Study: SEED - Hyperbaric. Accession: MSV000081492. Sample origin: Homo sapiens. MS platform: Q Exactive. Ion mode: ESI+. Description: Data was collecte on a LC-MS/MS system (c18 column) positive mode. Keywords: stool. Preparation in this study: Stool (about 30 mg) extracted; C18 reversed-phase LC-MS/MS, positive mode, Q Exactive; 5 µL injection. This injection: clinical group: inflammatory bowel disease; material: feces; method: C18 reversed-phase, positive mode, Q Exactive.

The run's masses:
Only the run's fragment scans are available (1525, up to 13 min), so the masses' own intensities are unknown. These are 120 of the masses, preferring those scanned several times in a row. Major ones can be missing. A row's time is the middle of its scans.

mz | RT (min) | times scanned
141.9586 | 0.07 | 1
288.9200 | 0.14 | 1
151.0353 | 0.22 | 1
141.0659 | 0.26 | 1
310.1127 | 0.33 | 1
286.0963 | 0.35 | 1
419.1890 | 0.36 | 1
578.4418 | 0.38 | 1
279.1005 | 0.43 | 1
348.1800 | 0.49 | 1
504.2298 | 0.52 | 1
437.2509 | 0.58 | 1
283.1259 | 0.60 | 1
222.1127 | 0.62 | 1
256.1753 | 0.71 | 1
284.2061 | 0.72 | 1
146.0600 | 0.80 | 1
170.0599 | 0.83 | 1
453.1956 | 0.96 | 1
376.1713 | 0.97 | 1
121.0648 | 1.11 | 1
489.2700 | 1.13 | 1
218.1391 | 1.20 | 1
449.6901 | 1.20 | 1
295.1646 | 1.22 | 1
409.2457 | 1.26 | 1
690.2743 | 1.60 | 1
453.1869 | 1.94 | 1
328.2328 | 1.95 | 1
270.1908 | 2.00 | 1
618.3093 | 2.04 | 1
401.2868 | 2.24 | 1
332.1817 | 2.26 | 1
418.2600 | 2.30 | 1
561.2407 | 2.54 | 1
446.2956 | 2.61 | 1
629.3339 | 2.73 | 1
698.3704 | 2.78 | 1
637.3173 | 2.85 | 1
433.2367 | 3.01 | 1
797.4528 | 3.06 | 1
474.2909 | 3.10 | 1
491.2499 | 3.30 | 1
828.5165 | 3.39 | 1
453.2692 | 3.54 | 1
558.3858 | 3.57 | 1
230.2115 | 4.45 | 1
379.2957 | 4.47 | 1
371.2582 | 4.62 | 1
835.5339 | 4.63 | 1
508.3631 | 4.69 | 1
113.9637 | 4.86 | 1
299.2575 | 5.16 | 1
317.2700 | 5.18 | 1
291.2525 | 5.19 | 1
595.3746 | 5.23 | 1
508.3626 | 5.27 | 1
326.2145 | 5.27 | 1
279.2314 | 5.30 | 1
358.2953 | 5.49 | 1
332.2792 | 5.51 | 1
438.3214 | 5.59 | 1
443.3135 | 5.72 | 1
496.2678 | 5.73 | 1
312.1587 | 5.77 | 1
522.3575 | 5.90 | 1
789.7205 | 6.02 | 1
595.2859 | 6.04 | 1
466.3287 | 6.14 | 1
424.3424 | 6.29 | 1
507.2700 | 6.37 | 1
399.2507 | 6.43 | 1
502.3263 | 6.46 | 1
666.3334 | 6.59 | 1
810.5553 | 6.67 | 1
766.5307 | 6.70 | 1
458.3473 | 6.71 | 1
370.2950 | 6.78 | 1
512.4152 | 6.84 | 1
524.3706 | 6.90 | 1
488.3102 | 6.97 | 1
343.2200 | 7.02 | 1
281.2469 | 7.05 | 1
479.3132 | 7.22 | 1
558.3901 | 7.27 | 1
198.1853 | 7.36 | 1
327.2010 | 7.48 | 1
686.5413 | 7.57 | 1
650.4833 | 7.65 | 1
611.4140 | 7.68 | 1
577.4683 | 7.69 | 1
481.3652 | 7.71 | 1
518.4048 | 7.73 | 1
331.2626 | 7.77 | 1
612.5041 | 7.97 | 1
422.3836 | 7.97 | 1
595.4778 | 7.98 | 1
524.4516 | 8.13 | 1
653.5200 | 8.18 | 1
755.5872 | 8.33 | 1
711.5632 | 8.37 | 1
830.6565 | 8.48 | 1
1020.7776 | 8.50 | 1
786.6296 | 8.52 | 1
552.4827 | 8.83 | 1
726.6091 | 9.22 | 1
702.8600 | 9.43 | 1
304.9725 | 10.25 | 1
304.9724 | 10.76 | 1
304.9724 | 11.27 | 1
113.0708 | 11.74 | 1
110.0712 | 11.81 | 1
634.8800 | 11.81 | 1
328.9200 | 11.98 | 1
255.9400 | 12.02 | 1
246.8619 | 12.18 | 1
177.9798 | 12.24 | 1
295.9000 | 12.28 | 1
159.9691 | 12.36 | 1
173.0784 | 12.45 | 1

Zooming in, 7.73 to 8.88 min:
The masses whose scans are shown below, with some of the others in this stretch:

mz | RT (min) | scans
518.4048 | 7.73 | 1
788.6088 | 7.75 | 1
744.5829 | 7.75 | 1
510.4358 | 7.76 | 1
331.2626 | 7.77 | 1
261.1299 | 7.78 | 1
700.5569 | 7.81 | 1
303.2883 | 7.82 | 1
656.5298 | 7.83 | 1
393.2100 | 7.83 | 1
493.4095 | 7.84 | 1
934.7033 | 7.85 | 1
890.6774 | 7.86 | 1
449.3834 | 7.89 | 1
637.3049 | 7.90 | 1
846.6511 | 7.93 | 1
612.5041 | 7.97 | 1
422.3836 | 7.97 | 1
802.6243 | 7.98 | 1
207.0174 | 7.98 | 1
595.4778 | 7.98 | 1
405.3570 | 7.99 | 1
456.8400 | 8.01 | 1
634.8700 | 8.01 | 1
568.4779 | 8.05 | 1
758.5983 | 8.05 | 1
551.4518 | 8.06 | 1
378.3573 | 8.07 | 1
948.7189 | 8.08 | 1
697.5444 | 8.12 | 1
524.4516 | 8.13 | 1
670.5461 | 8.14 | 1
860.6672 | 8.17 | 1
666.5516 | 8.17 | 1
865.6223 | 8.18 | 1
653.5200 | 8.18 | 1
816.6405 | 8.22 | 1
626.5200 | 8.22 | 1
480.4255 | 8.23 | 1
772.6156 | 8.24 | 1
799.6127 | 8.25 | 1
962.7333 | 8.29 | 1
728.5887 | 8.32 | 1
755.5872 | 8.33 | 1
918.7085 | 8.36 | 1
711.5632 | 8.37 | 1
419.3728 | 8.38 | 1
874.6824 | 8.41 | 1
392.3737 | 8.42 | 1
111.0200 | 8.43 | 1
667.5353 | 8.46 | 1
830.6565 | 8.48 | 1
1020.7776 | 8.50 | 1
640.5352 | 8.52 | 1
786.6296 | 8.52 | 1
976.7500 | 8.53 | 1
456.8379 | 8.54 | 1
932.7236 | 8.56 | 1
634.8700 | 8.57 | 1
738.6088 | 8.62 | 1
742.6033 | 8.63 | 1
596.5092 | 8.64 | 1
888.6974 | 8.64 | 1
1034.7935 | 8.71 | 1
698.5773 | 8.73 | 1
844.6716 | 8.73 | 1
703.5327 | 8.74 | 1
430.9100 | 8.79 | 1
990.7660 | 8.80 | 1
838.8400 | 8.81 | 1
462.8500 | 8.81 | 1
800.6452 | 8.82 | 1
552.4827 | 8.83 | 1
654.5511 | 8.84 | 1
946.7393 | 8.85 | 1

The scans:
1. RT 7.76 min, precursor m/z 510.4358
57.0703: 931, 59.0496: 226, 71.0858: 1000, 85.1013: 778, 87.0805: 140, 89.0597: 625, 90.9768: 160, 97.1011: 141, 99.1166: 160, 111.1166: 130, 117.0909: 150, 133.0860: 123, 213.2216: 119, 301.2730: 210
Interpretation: [M+NH4]+ of C27H56O7; a weak lead is CCCCCCCCCCCCCCCOCCOCCOCCOCCOCCOCCO or something close to it. Likely class: Organooxygen compounds.
Structure candidates for C27H56O7 [M+NH4]+, most likely first: CCCCCCCCCCCCCCCOCCOCCOCCOCCOCCOCCO: 0.36 | CCCCCCCCCCCCOCCOCCOCCOCCOCCOCCOC(C)C: 0.05 | other: 0.59
Assigned peaks: 57.0703 C4H9+ | 59.0496 C3H7O+ | 71.0858 C5H11+ | 85.1013 C6H13+ | 87.0805 C5H11O+ | 97.1011 C7H13+ | 99.1166 C7H15+ | 111.1166 C8H15+ | 117.0909 C6H13O2+ | 213.2216 C14H29O+

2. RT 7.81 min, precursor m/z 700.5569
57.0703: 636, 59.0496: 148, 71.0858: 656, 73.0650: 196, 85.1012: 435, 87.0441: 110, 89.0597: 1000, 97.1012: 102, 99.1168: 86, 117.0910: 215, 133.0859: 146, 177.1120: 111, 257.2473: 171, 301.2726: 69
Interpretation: Ion C36H78NO11+, likely [M+NH4]+ of C36H74O11; structure open. Likely class: Organooxygen compounds.
Assigned peaks: 57.0703 C4H9+ | 59.0496 C3H7O+ | 71.0858 C5H11+ | 73.0650 C4H9O+ | 85.1012 C6H13+ | 87.0441 C4H7O2+ | 89.0597 C4H9O2+ | 97.1012 C7H13+ | 99.1168 C7H15+ | 117.0910 C6H13O2+ | 133.0859 C6H13O3+ | 177.1120 C8H17O4+ | 257.2473 C16H33O2+ | 301.2726 C18H37O3+

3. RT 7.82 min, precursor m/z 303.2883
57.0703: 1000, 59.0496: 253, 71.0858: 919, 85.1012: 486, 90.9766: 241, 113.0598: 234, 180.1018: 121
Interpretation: [M+H]+ of C18H38O3; a weak lead is 1-(1-dodecoxypropan-2-yloxy)propan-2-ol, CCCCCCCCCCCCOCC(C)OCC(C)O or something close to it. Likely class: Organooxygen compounds.
Assigned peaks: 57.0703 C4H9+ | 59.0496 C3H7O+ | 71.0858 C5H11+ | 85.1012 C6H13+

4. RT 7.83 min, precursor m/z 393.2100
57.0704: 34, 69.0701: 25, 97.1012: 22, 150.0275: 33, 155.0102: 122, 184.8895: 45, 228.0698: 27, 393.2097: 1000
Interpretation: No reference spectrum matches. Formula: undetermined. Fragments with one fitting formula: 97.1012 C7H13+, 69.0701 C5H9+, 57.0704 C4H9+.

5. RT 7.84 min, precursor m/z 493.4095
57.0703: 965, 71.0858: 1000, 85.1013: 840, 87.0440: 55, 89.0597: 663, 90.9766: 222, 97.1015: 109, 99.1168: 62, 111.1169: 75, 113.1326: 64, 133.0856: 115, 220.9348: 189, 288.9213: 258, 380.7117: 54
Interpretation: Elutes with scan 1, and together they fit one molecule, C27H56O7, as [M+NH4]+ there and [M+H]+ here. The ion is then C27H57O7+.
Assigned peaks: 57.0703 C4H9+ | 71.0858 C5H11+ | 85.1013 C6H13+ | 87.0440 C4H7O2+ | 97.1015 C7H13+ | 99.1168 C7H15+ | 111.1169 C8H15+ | 113.1326 C8H17+

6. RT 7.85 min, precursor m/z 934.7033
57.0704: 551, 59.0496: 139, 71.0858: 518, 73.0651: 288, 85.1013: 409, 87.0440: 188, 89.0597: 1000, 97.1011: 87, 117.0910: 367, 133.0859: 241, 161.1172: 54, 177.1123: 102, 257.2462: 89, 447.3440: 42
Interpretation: Ion C47H100NO16+, likely [M+NH4]+ of C47H96O16; structure open. Likely class: Organooxygen compounds.
Assigned peaks: 57.0704 C4H9+ | 59.0496 C3H7O+ | 71.0858 C5H11+ | 73.0651 C4H9O+ | 85.1013 C6H13+ | 87.0440 C4H7O2+ | 89.0597 C4H9O2+ | 97.1011 C7H13+ | 117.0910 C6H13O2+ | 133.0859 C6H13O3+ | 161.1172 C8H17O3+ | 177.1123 C8H17O4+

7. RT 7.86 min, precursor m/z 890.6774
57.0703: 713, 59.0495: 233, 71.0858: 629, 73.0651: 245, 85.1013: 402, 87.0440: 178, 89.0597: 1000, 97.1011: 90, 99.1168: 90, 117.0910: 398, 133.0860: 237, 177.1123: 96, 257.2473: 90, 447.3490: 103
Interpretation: [M+NH4]+ of C45H92O15; a weak lead is CCCCCCCCCCCCCCCCCOCCOCCOCCOCCOCCOCCOCCOCCOCCOCCOCCOCCOCCOCCO or something close to it. Likely class: Organooxygen compounds.
Assigned peaks: 57.0703 C4H9+ | 59.0495 C3H7O+ | 71.0858 C5H11+ | 73.0651 C4H9O+ | 85.1013 C6H13+ | 87.0440 C4H7O2+ | 89.0597 C4H9O2+ | 97.1011 C7H13+ | 99.1168 C7H15+ | 117.0910 C6H13O2+ | 133.0860 C6H13O3+ | 177.1123 C8H17O4+ | 257.2473 C16H33O2+

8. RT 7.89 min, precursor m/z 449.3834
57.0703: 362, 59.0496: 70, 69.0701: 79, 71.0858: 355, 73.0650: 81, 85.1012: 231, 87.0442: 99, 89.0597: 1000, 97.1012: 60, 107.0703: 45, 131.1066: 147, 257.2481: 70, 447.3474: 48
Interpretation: [M+H]+ of C25H52O6; a weak lead is CCCCCCCCCCCCCCCOCCOCCOCCOCCOCCO or something close to it. Likely class: Organooxygen compounds.
Assigned peaks: 57.0703 C4H9+ | 59.0496 C3H7O+ | 69.0701 C5H9+ | 71.0858 C5H11+ | 73.0650 C4H9O+ | 85.1012 C6H13+ | 87.0442 C4H7O2+ | 97.1012 C7H13+ | 107.0703 C4H11O3+ | 131.1066 C7H15O2+ | 257.2481 C16H33O2+

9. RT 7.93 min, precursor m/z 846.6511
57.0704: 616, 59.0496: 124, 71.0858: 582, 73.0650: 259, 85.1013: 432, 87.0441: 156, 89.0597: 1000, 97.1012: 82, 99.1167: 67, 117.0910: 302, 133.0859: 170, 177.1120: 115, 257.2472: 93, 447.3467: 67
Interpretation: Ion C43H92NO14+, likely [M+NH4]+ of C43H88O14; structure open. Likely class: Organooxygen compounds.
Assigned peaks: 57.0704 C4H9+ | 59.0496 C3H7O+ | 71.0858 C5H11+ | 73.0650 C4H9O+ | 85.1013 C6H13+ | 87.0441 C4H7O2+ | 89.0597 C4H9O2+ | 97.1012 C7H13+ | 99.1167 C7H15+ | 117.0910 C6H13O2+ | 133.0859 C6H13O3+ | 177.1120 C8H17O4+ | 257.2472 C16H33O2+ | 447.3467 C28H47O4+

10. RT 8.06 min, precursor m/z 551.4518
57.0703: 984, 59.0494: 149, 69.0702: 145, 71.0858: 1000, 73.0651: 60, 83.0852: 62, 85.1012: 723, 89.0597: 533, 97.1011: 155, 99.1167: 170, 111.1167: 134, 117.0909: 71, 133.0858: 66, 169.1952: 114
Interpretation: Ion C30H63O8+, likely [M+H]+ of C30H62O8; structure open. Likely class: Organooxygen compounds.
Structure candidates for C30H62O8 [M+H]+, most likely first: CCCCCCCCCCCCCOCC(C)OCC(C)OCC(C)OCCOCCOCCOCCO: 0.24 | CCCCCCCCCCCCOCC(C)OCC(C)OCC(C)OCC(C)OCCOCCOCCO: 0.14 | CCCCCCCCCCCCCCOCC(C)OCC(C)OCCOCCOCCOCCOCCO: 0.09 | CCCCCCCCCCCCCCCOCC(C)OCCOCCOCCOCCOCCOCCO: 0.05 | CCCCCCCCCCCCCCCCOCCOCCOCCOCCOCCOCCOCCO: 0.05 | other: 0.43
Assigned peaks: 57.0703 C4H9+ | 59.0494 C3H7O+ | 69.0702 C5H9+ | 71.0858 C5H11+ | 73.0651 C4H9O+ | 83.0852 C6H11+ | 85.1012 C6H13+ | 97.1011 C7H13+ | 99.1167 C7H15+ | 111.1167 C8H15+ | 117.0909 C6H13O2+ | 169.1952 C12H25+

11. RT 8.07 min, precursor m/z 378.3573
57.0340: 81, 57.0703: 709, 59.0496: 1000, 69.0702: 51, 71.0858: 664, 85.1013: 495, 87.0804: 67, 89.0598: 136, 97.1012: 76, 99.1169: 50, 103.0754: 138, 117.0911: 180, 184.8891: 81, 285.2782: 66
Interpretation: [M+NH4]+ of C21H44O4; a weak lead is 1-[1-(1-dodecoxypropan-2-yloxy)propan-2-yloxy]propan-2-ol, CCCCCCCCCCCCOCC(C)OCC(C)OCC(C)O or something close to it. Likely class: Organooxygen compounds.
Assigned peaks: 57.0340 C3H5O+ | 57.0703 C4H9+ | 59.0496 C3H7O+ | 69.0702 C5H9+ | 71.0858 C5H11+ | 85.1013 C6H13+ | 87.0804 C5H11O+ | 97.1012 C7H13+ | 99.1169 C7H15+ | 103.0754 C5H11O2+ | 117.0911 C6H13O2+ | 285.2782 C18H37O2+

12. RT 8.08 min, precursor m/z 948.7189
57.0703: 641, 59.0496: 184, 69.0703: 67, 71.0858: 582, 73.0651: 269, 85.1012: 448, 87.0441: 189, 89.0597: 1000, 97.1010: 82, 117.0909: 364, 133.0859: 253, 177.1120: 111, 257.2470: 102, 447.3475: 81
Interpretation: Tentative composition C48H102NO16+. The call may need more than this one scan.
Structure candidates for C48H98O16 [M+NH4]+, most likely first: CCCCCCCCCCCCCCCCCCOCCOCCOCCOCCOCCOCCOCCOCCOCCOCCOCCOCCOCCOCCOCCO: 0.22 | other: 0.78
Assigned peaks: 57.0703 C4H9+ | 59.0496 C3H7O+ | 69.0703 C5H9+ | 71.0858 C5H11+ | 73.0651 C4H9O+ | 85.1012 C6H13+ | 87.0441 C4H7O2+ | 89.0597 C4H9O2+ | 97.1010 C7H13+ | 117.0909 C6H13O2+ | 133.0859 C6H13O3+ | 177.1120 C8H17O4+ | 257.2470 C16H33O2+ | 447.3475 C28H47O4+

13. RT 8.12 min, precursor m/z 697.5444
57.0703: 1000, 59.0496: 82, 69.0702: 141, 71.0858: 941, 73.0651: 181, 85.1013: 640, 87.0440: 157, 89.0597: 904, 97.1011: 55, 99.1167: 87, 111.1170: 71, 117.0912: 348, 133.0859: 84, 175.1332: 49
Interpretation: Tentative composition C37H77O11+. Another ion of the same compound would help confirm this.
Assigned peaks: 57.0703 C4H9+ | 59.0496 C3H7O+ | 69.0702 C5H9+ | 71.0858 C5H11+ | 73.0651 C4H9O+ | 85.1013 C6H13+ | 87.0440 C4H7O2+ | 97.1011 C7H13+ | 99.1167 C7H15+ | 111.1170 C8H15+ | 117.0912 C6H13O2+ | 175.1332 C9H19O3+

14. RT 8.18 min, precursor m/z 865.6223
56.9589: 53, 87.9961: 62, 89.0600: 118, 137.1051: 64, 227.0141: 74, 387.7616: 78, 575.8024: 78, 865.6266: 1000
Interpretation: Tentative composition C44H90NaO14+. Another ion of the same compound would help confirm this.

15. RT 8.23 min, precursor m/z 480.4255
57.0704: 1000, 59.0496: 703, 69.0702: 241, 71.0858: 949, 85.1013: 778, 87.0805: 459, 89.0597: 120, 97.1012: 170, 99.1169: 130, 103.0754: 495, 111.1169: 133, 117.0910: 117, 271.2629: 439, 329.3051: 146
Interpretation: [M+NH4]+ of C26H54O6; a weak lead is CCCCCCCCCCCCCOCC(C)OCC(C)OCC(C)OCCOCCO or something close to it. Likely class: Organooxygen compounds.
Structure candidates for C26H54O6 [M+NH4]+, most likely first: CCCCCCCCCCCCCOCC(C)OCC(C)OCC(C)OCCOCCO: 0.35 | CCCCCCCCCCCCCCOCC(C)OCC(C)OCCOCCOCCO: 0.05 | other: 0.60
Assigned peaks: 57.0704 C4H9+ | 59.0496 C3H7O+ | 69.0702 C5H9+ | 71.0858 C5H11+ | 85.1013 C6H13+ | 87.0805 C5H11O+ | 97.1012 C7H13+ | 99.1169 C7H15+ | 103.0754 C5H11O2+ | 111.1169 C8H15+ | 117.0910 C6H13O2+

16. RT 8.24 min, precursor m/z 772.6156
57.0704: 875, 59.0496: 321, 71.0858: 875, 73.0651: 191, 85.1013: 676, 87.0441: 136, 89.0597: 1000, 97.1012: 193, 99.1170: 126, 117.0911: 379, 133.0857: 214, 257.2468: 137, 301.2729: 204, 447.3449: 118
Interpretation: [M+NH4]+ of C40H82O12; a weak lead is CCCCCCCCCCCCCCCCCCOCCOCCOCCOCCOCCOCCOCCOCCOCCOCCOCCO or something close to it. Likely class: Organooxygen compounds.
Assigned peaks: 57.0704 C4H9+ | 59.0496 C3H7O+ | 71.0858 C5H11+ | 73.0651 C4H9O+ | 85.1013 C6H13+ | 87.0441 C4H7O2+ | 89.0597 C4H9O2+ | 97.1012 C7H13+ | 99.1170 C7H15+ | 117.0911 C6H13O2+ | 133.0857 C6H13O3+ | 257.2468 C16H33O2+ | 301.2729 C18H37O3+

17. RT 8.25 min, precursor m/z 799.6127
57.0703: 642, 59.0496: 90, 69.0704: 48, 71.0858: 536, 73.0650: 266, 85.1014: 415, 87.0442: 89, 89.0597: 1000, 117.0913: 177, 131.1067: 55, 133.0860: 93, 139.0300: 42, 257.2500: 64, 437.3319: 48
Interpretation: Ion C42H87O13+, likely [M+H]+ of C42H86O13; structure open.
Structure candidates for C42H86O13 [M+H]+, most likely first: CCCCCCCCCCCCCCCCCCOCCOCCOCCOCCOCCOCCOCCOCCOCCOCCOCCOCCO: 0.35 | CC(CCC(COCCOCCOCCOCCOCCOCCOCCOCCOCCOCCOCCOCCO)C(C)CC(C)(C)C)CC(C)(C)C: 0.04 | other: 0.61
Assigned peaks: 57.0703 C4H9+ | 59.0496 C3H7O+ | 69.0704 C5H9+ | 71.0858 C5H11+ | 73.0650 C4H9O+ | 85.1014 C6H13+ | 87.0442 C4H7O2+ | 89.0597 C4H9O2+ | 117.0913 C6H13O2+ | 131.1067 C7H15O2+ | 133.0860 C6H13O3+

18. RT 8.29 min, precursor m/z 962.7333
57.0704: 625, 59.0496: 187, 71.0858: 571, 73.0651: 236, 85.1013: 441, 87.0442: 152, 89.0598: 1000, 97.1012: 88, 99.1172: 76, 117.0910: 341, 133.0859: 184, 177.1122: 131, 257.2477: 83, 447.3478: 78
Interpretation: Tentative composition C49H104NO16+.
Assigned peaks: 57.0704 C4H9+ | 59.0496 C3H7O+ | 71.0858 C5H11+ | 73.0651 C4H9O+ | 85.1013 C6H13+ | 87.0442 C4H7O2+ | 89.0598 C4H9O2+ | 97.1012 C7H13+ | 99.1172 C7H15+ | 117.0910 C6H13O2+ | 133.0859 C6H13O3+ | 177.1122 C8H17O4+ | 257.2477 C16H33O2+ | 447.3478 C28H47O4+

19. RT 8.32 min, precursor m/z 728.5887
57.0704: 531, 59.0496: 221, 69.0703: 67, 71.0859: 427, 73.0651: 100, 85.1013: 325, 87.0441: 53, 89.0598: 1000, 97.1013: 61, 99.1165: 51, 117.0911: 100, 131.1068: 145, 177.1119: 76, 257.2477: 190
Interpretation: [M+NH4]+ of C38H78O11; a weak lead is CCCCCCCCCCCCCCCCCCOCCOCCOCCOCCOCCOCCOCCOCCOCCOCCO or something close to it. Likely class: Organooxygen compounds.
Assigned peaks: 57.0704 C4H9+ | 59.0496 C3H7O+ | 69.0703 C5H9+ | 71.0859 C5H11+ | 73.0651 C4H9O+ | 85.1013 C6H13+ | 87.0441 C4H7O2+ | 97.1013 C7H13+ | 99.1165 C7H15+ | 117.0911 C6H13O2+ | 131.1068 C7H15O2+ | 257.2477 C16H33O2+

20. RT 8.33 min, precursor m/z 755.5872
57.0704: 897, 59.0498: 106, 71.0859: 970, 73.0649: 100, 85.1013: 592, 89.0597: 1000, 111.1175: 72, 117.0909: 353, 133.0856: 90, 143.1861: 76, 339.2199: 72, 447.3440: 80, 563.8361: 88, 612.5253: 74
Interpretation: Tentative composition C40H83O12+. Another ion of the same compound would help confirm this.
Assigned peaks: 57.0704 C4H9+ | 59.0498 C3H7O+ | 71.0859 C5H11+ | 73.0649 C4H9O+ | 85.1013 C6H13+ | 89.0597 C4H9O2+ | 111.1175 C8H15+ | 117.0909 C6H13O2+ | 133.0856 C6H13O3+

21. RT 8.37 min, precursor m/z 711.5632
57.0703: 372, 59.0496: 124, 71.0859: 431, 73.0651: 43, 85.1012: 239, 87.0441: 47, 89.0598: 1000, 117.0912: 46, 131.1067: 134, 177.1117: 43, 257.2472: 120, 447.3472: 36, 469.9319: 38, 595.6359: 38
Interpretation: Appears at about the same time as scan 19, and together they fit one molecule, C38H78O11, as [M+NH4]+ there and [M+H]+ here. So this ion is probably C38H79O11+.
Structure candidates for C38H78O11 [M+H]+, most likely first: CCCCCCCCCCCCCCCCCCOCCOCCOCCOCCOCCOCCOCCOCCOCCOCCO: 0.11 | CCCCCCCCCCCCCCOCC(C)OCC(C)OCC(C)OCC(C)OCCOCCOCCOCCOCCOCCO: 0.10 | CCCCCCCCCCCCCCCOCC(C)OCC(C)OCC(C)OCCOCCOCCOCCOCCOCCOCCO: 0.04 | other: 0.75
Assigned peaks: 57.0703 C4H9+ | 59.0496 C3H7O+ | 71.0859 C5H11+ | 73.0651 C4H9O+ | 85.1012 C6H13+ | 87.0441 C4H7O2+ | 117.0912 C6H13O2+ | 131.1067 C7H15O2+ | 257.2472 C16H33O2+

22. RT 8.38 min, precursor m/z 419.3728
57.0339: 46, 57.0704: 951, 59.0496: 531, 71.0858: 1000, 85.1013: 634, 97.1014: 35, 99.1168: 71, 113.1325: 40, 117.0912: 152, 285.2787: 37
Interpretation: [M+H]+ of C24H50O5; a weak lead is CCCCCCCCCCCCOCC(C)OCC(C)OCC(C)OCC(C)O or something close to it. Likely class: Organooxygen compounds.
Assigned peaks: 57.0339 C3H5O+ | 57.0704 C4H9+ | 59.0496 C3H7O+ | 71.0858 C5H11+ | 85.1013 C6H13+ | 99.1168 C7H15+ | 113.1325 C8H17+ | 117.0912 C6H13O2+

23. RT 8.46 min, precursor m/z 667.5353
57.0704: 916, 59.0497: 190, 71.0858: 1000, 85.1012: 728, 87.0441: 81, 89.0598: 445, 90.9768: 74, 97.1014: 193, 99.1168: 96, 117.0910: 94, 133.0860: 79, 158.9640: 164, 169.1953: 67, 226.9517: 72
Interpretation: [M+H]+ of C36H74O10; a weak lead is CCCCCCCCCCCCCCCCCCOCCOCCOCCOCCOCCOCCOCCOCCOCCO or something close to it. Likely class: Organooxygen compounds.
Assigned peaks: 57.0704 C4H9+ | 59.0497 C3H7O+ | 71.0858 C5H11+ | 85.1012 C6H13+ | 87.0441 C4H7O2+ | 97.1014 C7H13+ | 99.1168 C7H15+ | 117.0910 C6H13O2+ | 169.1953 C12H25+

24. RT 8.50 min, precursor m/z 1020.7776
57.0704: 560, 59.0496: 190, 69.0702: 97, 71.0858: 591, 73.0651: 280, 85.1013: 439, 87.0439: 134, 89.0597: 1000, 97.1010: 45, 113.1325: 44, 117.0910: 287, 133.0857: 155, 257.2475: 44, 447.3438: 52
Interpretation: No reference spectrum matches. Formula: undetermined. Fragments with one fitting formula: 133.0857 C6H13O3+, 117.0910 C6H13O2+, 89.0597 C4H9O2+, 87.0439 C4H7O2+, 85.1013 C6H13+, 73.0651 C4H9O+, 71.0858 C5H11+, 69.0702 C5H9+, 59.0496 C3H7O+, 57.0704 C4H9+.

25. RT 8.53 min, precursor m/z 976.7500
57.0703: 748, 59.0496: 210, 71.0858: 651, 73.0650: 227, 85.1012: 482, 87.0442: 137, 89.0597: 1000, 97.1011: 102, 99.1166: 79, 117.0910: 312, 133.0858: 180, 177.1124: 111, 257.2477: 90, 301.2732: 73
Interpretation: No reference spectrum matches. Formula: undetermined. Fragments with one fitting formula: 133.0858 C6H13O3+, 117.0910 C6H13O2+, 99.1166 C7H15+, 97.1011 C7H13+, 89.0597 C4H9O2+, 87.0442 C4H7O2+, 85.1012 C6H13+, 73.0650 C4H9O+, 71.0858 C5H11+, 59.0496 C3H7O+, 57.0703 C4H9+.

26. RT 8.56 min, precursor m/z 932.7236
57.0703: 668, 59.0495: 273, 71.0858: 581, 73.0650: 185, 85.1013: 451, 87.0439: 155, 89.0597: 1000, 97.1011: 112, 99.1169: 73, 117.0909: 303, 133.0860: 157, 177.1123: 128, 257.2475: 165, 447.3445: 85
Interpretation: Ion C48H102NO15+, likely [M+NH4]+ of C48H98O15; structure open. Likely class: Organooxygen compounds.
Structure candidates for C48H98O15 [M+NH4]+, most likely first: CCCCCCCCCCCCCCOCC(C)OCC(C)OCC(C)OCC(C)OCC(C)OCC(C)OCCOCCOCCOCCOCCOCCOCCOCCO (in silico): 0.13 | other: 0.87
Assigned peaks: 57.0703 C4H9+ | 59.0495 C3H7O+ | 71.0858 C5H11+ | 73.0650 C4H9O+ | 85.1013 C6H13+ | 87.0439 C4H7O2+ | 89.0597 C4H9O2+ | 97.1011 C7H13+ | 99.1169 C7H15+ | 117.0909 C6H13O2+ | 133.0860 C6H13O3+ | 177.1123 C8H17O4+ | 257.2475 C16H33O2+

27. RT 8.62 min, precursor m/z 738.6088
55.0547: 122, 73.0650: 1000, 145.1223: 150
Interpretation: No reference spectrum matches. Candidate ion formulas, none certain: C40H84NO10+, score 0.55. If C40H84NO10+: assigned ions: 145.1223 C8H17O2+, 73.0650 C4H9O+, 55.0547 C4H7+.

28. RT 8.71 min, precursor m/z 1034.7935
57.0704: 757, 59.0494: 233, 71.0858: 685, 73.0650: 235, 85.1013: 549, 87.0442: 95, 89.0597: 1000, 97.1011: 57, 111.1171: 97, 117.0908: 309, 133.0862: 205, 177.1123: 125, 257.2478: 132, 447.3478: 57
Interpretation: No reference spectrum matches. Formula: undetermined. Fragments with one fitting formula: 133.0862 C6H13O3+, 117.0908 C6H13O2+, 111.1171 C8H15+, 97.1011 C7H13+, 89.0597 C4H9O2+, 87.0442 C4H7O2+, 85.1013 C6H13+, 73.0650 C4H9O+, 71.0858 C5H11+, 59.0494 C3H7O+, 57.0704 C4H9+.

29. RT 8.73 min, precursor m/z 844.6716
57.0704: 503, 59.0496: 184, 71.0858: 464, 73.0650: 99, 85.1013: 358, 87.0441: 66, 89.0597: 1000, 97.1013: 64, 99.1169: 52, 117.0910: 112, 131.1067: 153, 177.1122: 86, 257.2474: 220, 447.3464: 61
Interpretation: Ion C44H94NO13+, likely [M+NH4]+ of C44H90O13; structure open. Likely class: Organooxygen compounds.
Structure candidates for C44H90O13 [M+NH4]+, most likely first: CCCCCCCCCCCCCCOCC(C)OCC(C)OCC(C)OCC(C)OCC(C)OCC(C)OCCOCCOCCOCCOCCOCCO: 0.11 | other: 0.89
Assigned peaks: 57.0704 C4H9+ | 59.0496 C3H7O+ | 71.0858 C5H11+ | 73.0650 C4H9O+ | 85.1013 C6H13+ | 87.0441 C4H7O2+ | 97.1013 C7H13+ | 99.1169 C7H15+ | 117.0910 C6H13O2+ | 131.1067 C7H15O2+ | 257.2474 C16H33O2+ | 447.3464 C28H47O4+

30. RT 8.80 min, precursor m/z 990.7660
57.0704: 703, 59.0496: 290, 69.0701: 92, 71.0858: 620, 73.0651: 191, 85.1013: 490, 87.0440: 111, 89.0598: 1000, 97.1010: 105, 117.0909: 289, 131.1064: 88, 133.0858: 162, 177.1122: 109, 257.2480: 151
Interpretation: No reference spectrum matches. Formula: undetermined. Fragments with one fitting formula: 133.0858 C6H13O3+, 117.0909 C6H13O2+, 97.1010 C7H13+, 89.0598 C4H9O2+, 87.0440 C4H7O2+, 85.1013 C6H13+, 73.0651 C4H9O+, 71.0858 C5H11+, 69.0701 C5H9+, 59.0496 C3H7O+, 57.0704 C4H9+.

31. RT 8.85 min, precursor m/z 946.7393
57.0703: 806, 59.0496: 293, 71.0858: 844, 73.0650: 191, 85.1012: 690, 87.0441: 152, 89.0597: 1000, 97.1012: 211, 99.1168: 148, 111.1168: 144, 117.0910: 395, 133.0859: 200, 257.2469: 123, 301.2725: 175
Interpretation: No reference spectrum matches. Formula: undetermined. Fragments with one fitting formula: 133.0859 C6H13O3+, 117.0910 C6H13O2+, 111.1168 C8H15+, 99.1168 C7H15+, 97.1012 C7H13+, 89.0597 C4H9O2+, 87.0441 C4H7O2+, 85.1012 C6H13+, 73.0650 C4H9O+, 71.0858 C5H11+, 59.0496 C3H7O+, 57.0703 C4H9+.

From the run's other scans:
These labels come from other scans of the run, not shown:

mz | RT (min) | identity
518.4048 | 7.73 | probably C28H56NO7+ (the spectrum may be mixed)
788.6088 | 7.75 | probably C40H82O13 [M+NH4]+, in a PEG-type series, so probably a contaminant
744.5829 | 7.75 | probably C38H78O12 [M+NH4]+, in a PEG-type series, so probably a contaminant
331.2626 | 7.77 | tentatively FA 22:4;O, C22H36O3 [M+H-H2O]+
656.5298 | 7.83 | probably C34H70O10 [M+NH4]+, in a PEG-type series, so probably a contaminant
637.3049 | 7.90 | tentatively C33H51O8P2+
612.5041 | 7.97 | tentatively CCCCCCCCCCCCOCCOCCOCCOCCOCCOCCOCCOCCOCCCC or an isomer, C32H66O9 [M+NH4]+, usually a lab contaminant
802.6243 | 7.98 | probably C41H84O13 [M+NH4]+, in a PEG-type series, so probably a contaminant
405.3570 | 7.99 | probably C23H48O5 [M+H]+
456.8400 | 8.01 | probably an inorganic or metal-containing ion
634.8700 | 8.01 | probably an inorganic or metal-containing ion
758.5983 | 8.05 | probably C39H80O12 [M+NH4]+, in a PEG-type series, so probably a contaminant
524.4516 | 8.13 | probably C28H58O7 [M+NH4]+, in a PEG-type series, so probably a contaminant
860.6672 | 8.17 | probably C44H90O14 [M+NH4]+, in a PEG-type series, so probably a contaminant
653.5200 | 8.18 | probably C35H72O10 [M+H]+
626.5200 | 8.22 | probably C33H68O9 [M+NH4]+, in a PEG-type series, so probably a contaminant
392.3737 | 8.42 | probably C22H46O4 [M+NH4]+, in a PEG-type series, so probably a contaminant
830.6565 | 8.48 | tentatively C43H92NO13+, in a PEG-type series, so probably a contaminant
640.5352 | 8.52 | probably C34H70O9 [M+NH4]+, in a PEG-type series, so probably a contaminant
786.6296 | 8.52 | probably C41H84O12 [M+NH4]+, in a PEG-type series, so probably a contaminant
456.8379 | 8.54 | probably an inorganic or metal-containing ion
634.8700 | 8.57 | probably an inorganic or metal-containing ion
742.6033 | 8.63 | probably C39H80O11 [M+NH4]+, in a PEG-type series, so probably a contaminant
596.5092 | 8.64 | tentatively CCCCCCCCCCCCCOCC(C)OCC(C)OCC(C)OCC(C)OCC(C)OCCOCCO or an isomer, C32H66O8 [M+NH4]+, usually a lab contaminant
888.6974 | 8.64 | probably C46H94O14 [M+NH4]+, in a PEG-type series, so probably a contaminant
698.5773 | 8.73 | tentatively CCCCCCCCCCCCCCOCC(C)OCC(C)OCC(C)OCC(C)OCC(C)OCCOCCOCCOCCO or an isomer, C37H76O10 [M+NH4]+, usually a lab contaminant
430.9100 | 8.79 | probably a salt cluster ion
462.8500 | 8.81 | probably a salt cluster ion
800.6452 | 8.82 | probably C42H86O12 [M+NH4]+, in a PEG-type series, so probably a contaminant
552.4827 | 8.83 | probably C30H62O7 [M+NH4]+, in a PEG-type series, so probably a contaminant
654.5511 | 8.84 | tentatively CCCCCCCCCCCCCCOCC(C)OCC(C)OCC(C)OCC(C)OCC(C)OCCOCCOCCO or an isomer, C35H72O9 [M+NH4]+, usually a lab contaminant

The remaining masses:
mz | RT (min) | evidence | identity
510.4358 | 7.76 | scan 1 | tentatively CCCCCCCCCCCCCCCOCCOCCOCCOCCOCCOCCO or an isomer, C27H56O7 [M+NH4]+, usually a lab contaminant
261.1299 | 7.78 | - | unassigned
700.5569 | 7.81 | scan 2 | probably C36H74O11 [M+NH4]+, in a PEG-type series, so probably a contaminant
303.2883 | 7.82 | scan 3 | tentatively 1-(1-dodecoxypropan-2-yloxy)propan-2-ol or an isomer, C18H38O3 [M+H]+, usually a lab contaminant
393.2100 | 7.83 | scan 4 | unassigned
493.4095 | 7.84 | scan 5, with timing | probably [M+H]+ of the molecule that gives 510.4358 (tentatively CCCCCCCCCCCCCCCOCCOCCOCCOCCOCCOCCO or an isomer), usually a lab contaminant
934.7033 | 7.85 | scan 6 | probably C47H96O16 [M+NH4]+, in a PEG-type series, so probably a contaminant
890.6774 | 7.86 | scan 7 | tentatively CCCCCCCCCCCCCCCCCOCCOCCOCCOCCOCCOCCOCCOCCOCCOCCOCCOCCOCCOCCO or an isomer, C45H92O15 [M+NH4]+, usually a lab contaminant
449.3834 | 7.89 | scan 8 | tentatively CCCCCCCCCCCCCCCOCCOCCOCCOCCOCCO or an isomer, C25H52O6 [M+H]+, usually a lab contaminant
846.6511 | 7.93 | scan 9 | probably C43H88O14 [M+NH4]+, in a PEG-type series, so probably a contaminant
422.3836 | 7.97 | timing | probably [M+NH4]+ of the molecule that gives 405.3570 (C23H48O5)
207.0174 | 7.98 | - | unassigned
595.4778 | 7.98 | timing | probably [M+H]+ of the molecule that gives 612.5041 (tentatively CCCCCCCCCCCCOCCOCCOCCOCCOCCOCCOCCOCCOCCCC or an isomer), usually a lab contaminant
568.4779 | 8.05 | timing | probably [M+NH4]+ of the molecule that gives 551.4518 (C30H62O8)
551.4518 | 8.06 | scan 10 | probably C30H62O8 [M+H]+
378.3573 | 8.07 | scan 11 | tentatively 1-[1-(1-dodecoxypropan-2-yloxy)propan-2-yloxy]propan-2-ol or an isomer, C21H44O4 [M+NH4]+, usually a lab contaminant
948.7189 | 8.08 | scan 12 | tentatively C48H102NO16+, in a PEG-type series, so probably a contaminant
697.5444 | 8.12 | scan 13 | tentatively C37H77O11+
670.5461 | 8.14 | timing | probably [M+NH4]+ of the molecule that gives 653.5200 (C35H72O10)
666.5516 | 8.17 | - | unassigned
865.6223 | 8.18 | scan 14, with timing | probably [M+Na]+ of the molecule that gives 860.6672 (C44H90O14), in a PEG-type series, so probably a contaminant
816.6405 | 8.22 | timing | probably [M+NH4]+ of the molecule that gives 799.6127 (C42H86O13)
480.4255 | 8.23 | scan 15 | tentatively CCCCCCCCCCCCCOCC(C)OCC(C)OCC(C)OCCOCCO or an isomer, C26H54O6 [M+NH4]+, usually a lab contaminant
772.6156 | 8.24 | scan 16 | tentatively CCCCCCCCCCCCCCCCCCOCCOCCOCCOCCOCCOCCOCCOCCOCCOCCOCCO or an isomer, C40H82O12 [M+NH4]+, usually a lab contaminant
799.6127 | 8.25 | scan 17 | probably C42H86O13 [M+H]+
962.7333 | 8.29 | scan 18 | tentatively C49H104NO16+, in a PEG-type series, so probably a contaminant
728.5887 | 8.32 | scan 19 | tentatively CCCCCCCCCCCCCCCCCCOCCOCCOCCOCCOCCOCCOCCOCCOCCOCCO or an isomer, C38H78O11 [M+NH4]+, usually a lab contaminant
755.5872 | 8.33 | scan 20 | tentatively C40H83O12+
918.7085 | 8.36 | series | probably a PEG-type polymer or detergent, one of a series 44.026 Da apart in neutral mass
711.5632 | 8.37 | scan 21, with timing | probably [M+H]+ of the molecule that gives 728.5887 (C38H78O11), usually a lab contaminant
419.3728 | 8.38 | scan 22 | tentatively CCCCCCCCCCCCOCC(C)OCC(C)OCC(C)OCC(C)O or an isomer, C24H50O5 [M+H]+, usually a lab contaminant
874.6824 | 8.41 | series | probably a PEG-type polymer or detergent, one of a series 44.026 Da apart in neutral mass
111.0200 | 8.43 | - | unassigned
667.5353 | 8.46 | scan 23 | tentatively CCCCCCCCCCCCCCCCCCOCCOCCOCCOCCOCCOCCOCCOCCOCCO or an isomer, C36H74O10 [M+H]+, usually a lab contaminant
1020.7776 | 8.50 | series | probably a PEG-type polymer or detergent, one of a series 44.026 Da apart in neutral mass
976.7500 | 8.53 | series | probably a PEG-type polymer or detergent, one of a series 44.026 Da apart in neutral mass
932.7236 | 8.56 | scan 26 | probably C48H98O15 [M+NH4]+, in a PEG-type series, so probably a contaminant
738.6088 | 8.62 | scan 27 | unassigned
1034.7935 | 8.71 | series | probably a PEG-type polymer or detergent, one of a series 44.026 Da apart in neutral mass
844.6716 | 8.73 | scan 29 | probably C44H90O13 [M+NH4]+, in a PEG-type series, so probably a contaminant
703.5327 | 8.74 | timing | probably [M+Na]+ of the molecule that gives 698.5773 (C37H76O10), usually a lab contaminant
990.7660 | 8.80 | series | probably a PEG-type polymer or detergent, one of a series 44.026 Da apart in neutral mass
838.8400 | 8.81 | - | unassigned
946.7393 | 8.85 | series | probably a PEG-type polymer or detergent, one of a series 44.026 Da apart in neutral mass

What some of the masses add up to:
- At 7.76 min, 2 masses probably come from one molecule, tentatively CCCCCCCCCCCCCCCOCCOCCOCCOCCOCCOCCO or an isomer (C27H56O7), usually a lab contaminant: 510.4358 [M+NH4]+ and 493.4095 [M+H]+.
- At 7.97 min, 2 masses probably come from one molecule, tentatively CCCCCCCCCCCCOCCOCCOCCOCCOCCOCCOCCOCCOCCCC or an isomer (C32H66O9), usually a lab contaminant: 612.5041 [M+NH4]+ and 595.4778 [M+H]+.
- At 7.99 min, 2 masses probably come from one molecule, C23H48O5: 405.3570 [M+H]+ and 422.3836 [M+NH4]+.
- At 8.06 min, 2 masses probably come from one molecule, C30H62O8: 551.4518 [M+H]+ and 568.4779 [M+NH4]+.
- At 8.17 min, 2 masses probably come from one molecule, C44H90O14, in a PEG-type series, so probably a contaminant: 860.6672 [M+NH4]+ and 865.6223 [M+Na]+.
- At 8.18 min, 2 masses probably come from one molecule, C35H72O10: 653.5200 [M+H]+ and 670.5461 [M+NH4]+.
- At 8.25 min, 2 masses probably come from one molecule, C42H86O13: 799.6127 [M+H]+ and 816.6405 [M+NH4]+.
- At 8.32 min, 2 masses probably come from one molecule, tentatively CCCCCCCCCCCCCCCCCCOCCOCCOCCOCCOCCOCCOCCOCCOCCOCCO or an isomer (C38H78O11), usually a lab contaminant: 728.5887 [M+NH4]+ and 711.5632 [M+H]+.
- At 8.73 min, 2 masses probably come from one molecule, tentatively CCCCCCCCCCCCCCOCC(C)OCC(C)OCC(C)OCC(C)OCC(C)OCCOCCOCCOCCO or an isomer (C37H76O10), usually a lab contaminant: 698.5773 [M+NH4]+ and 703.5327 [M+Na]+.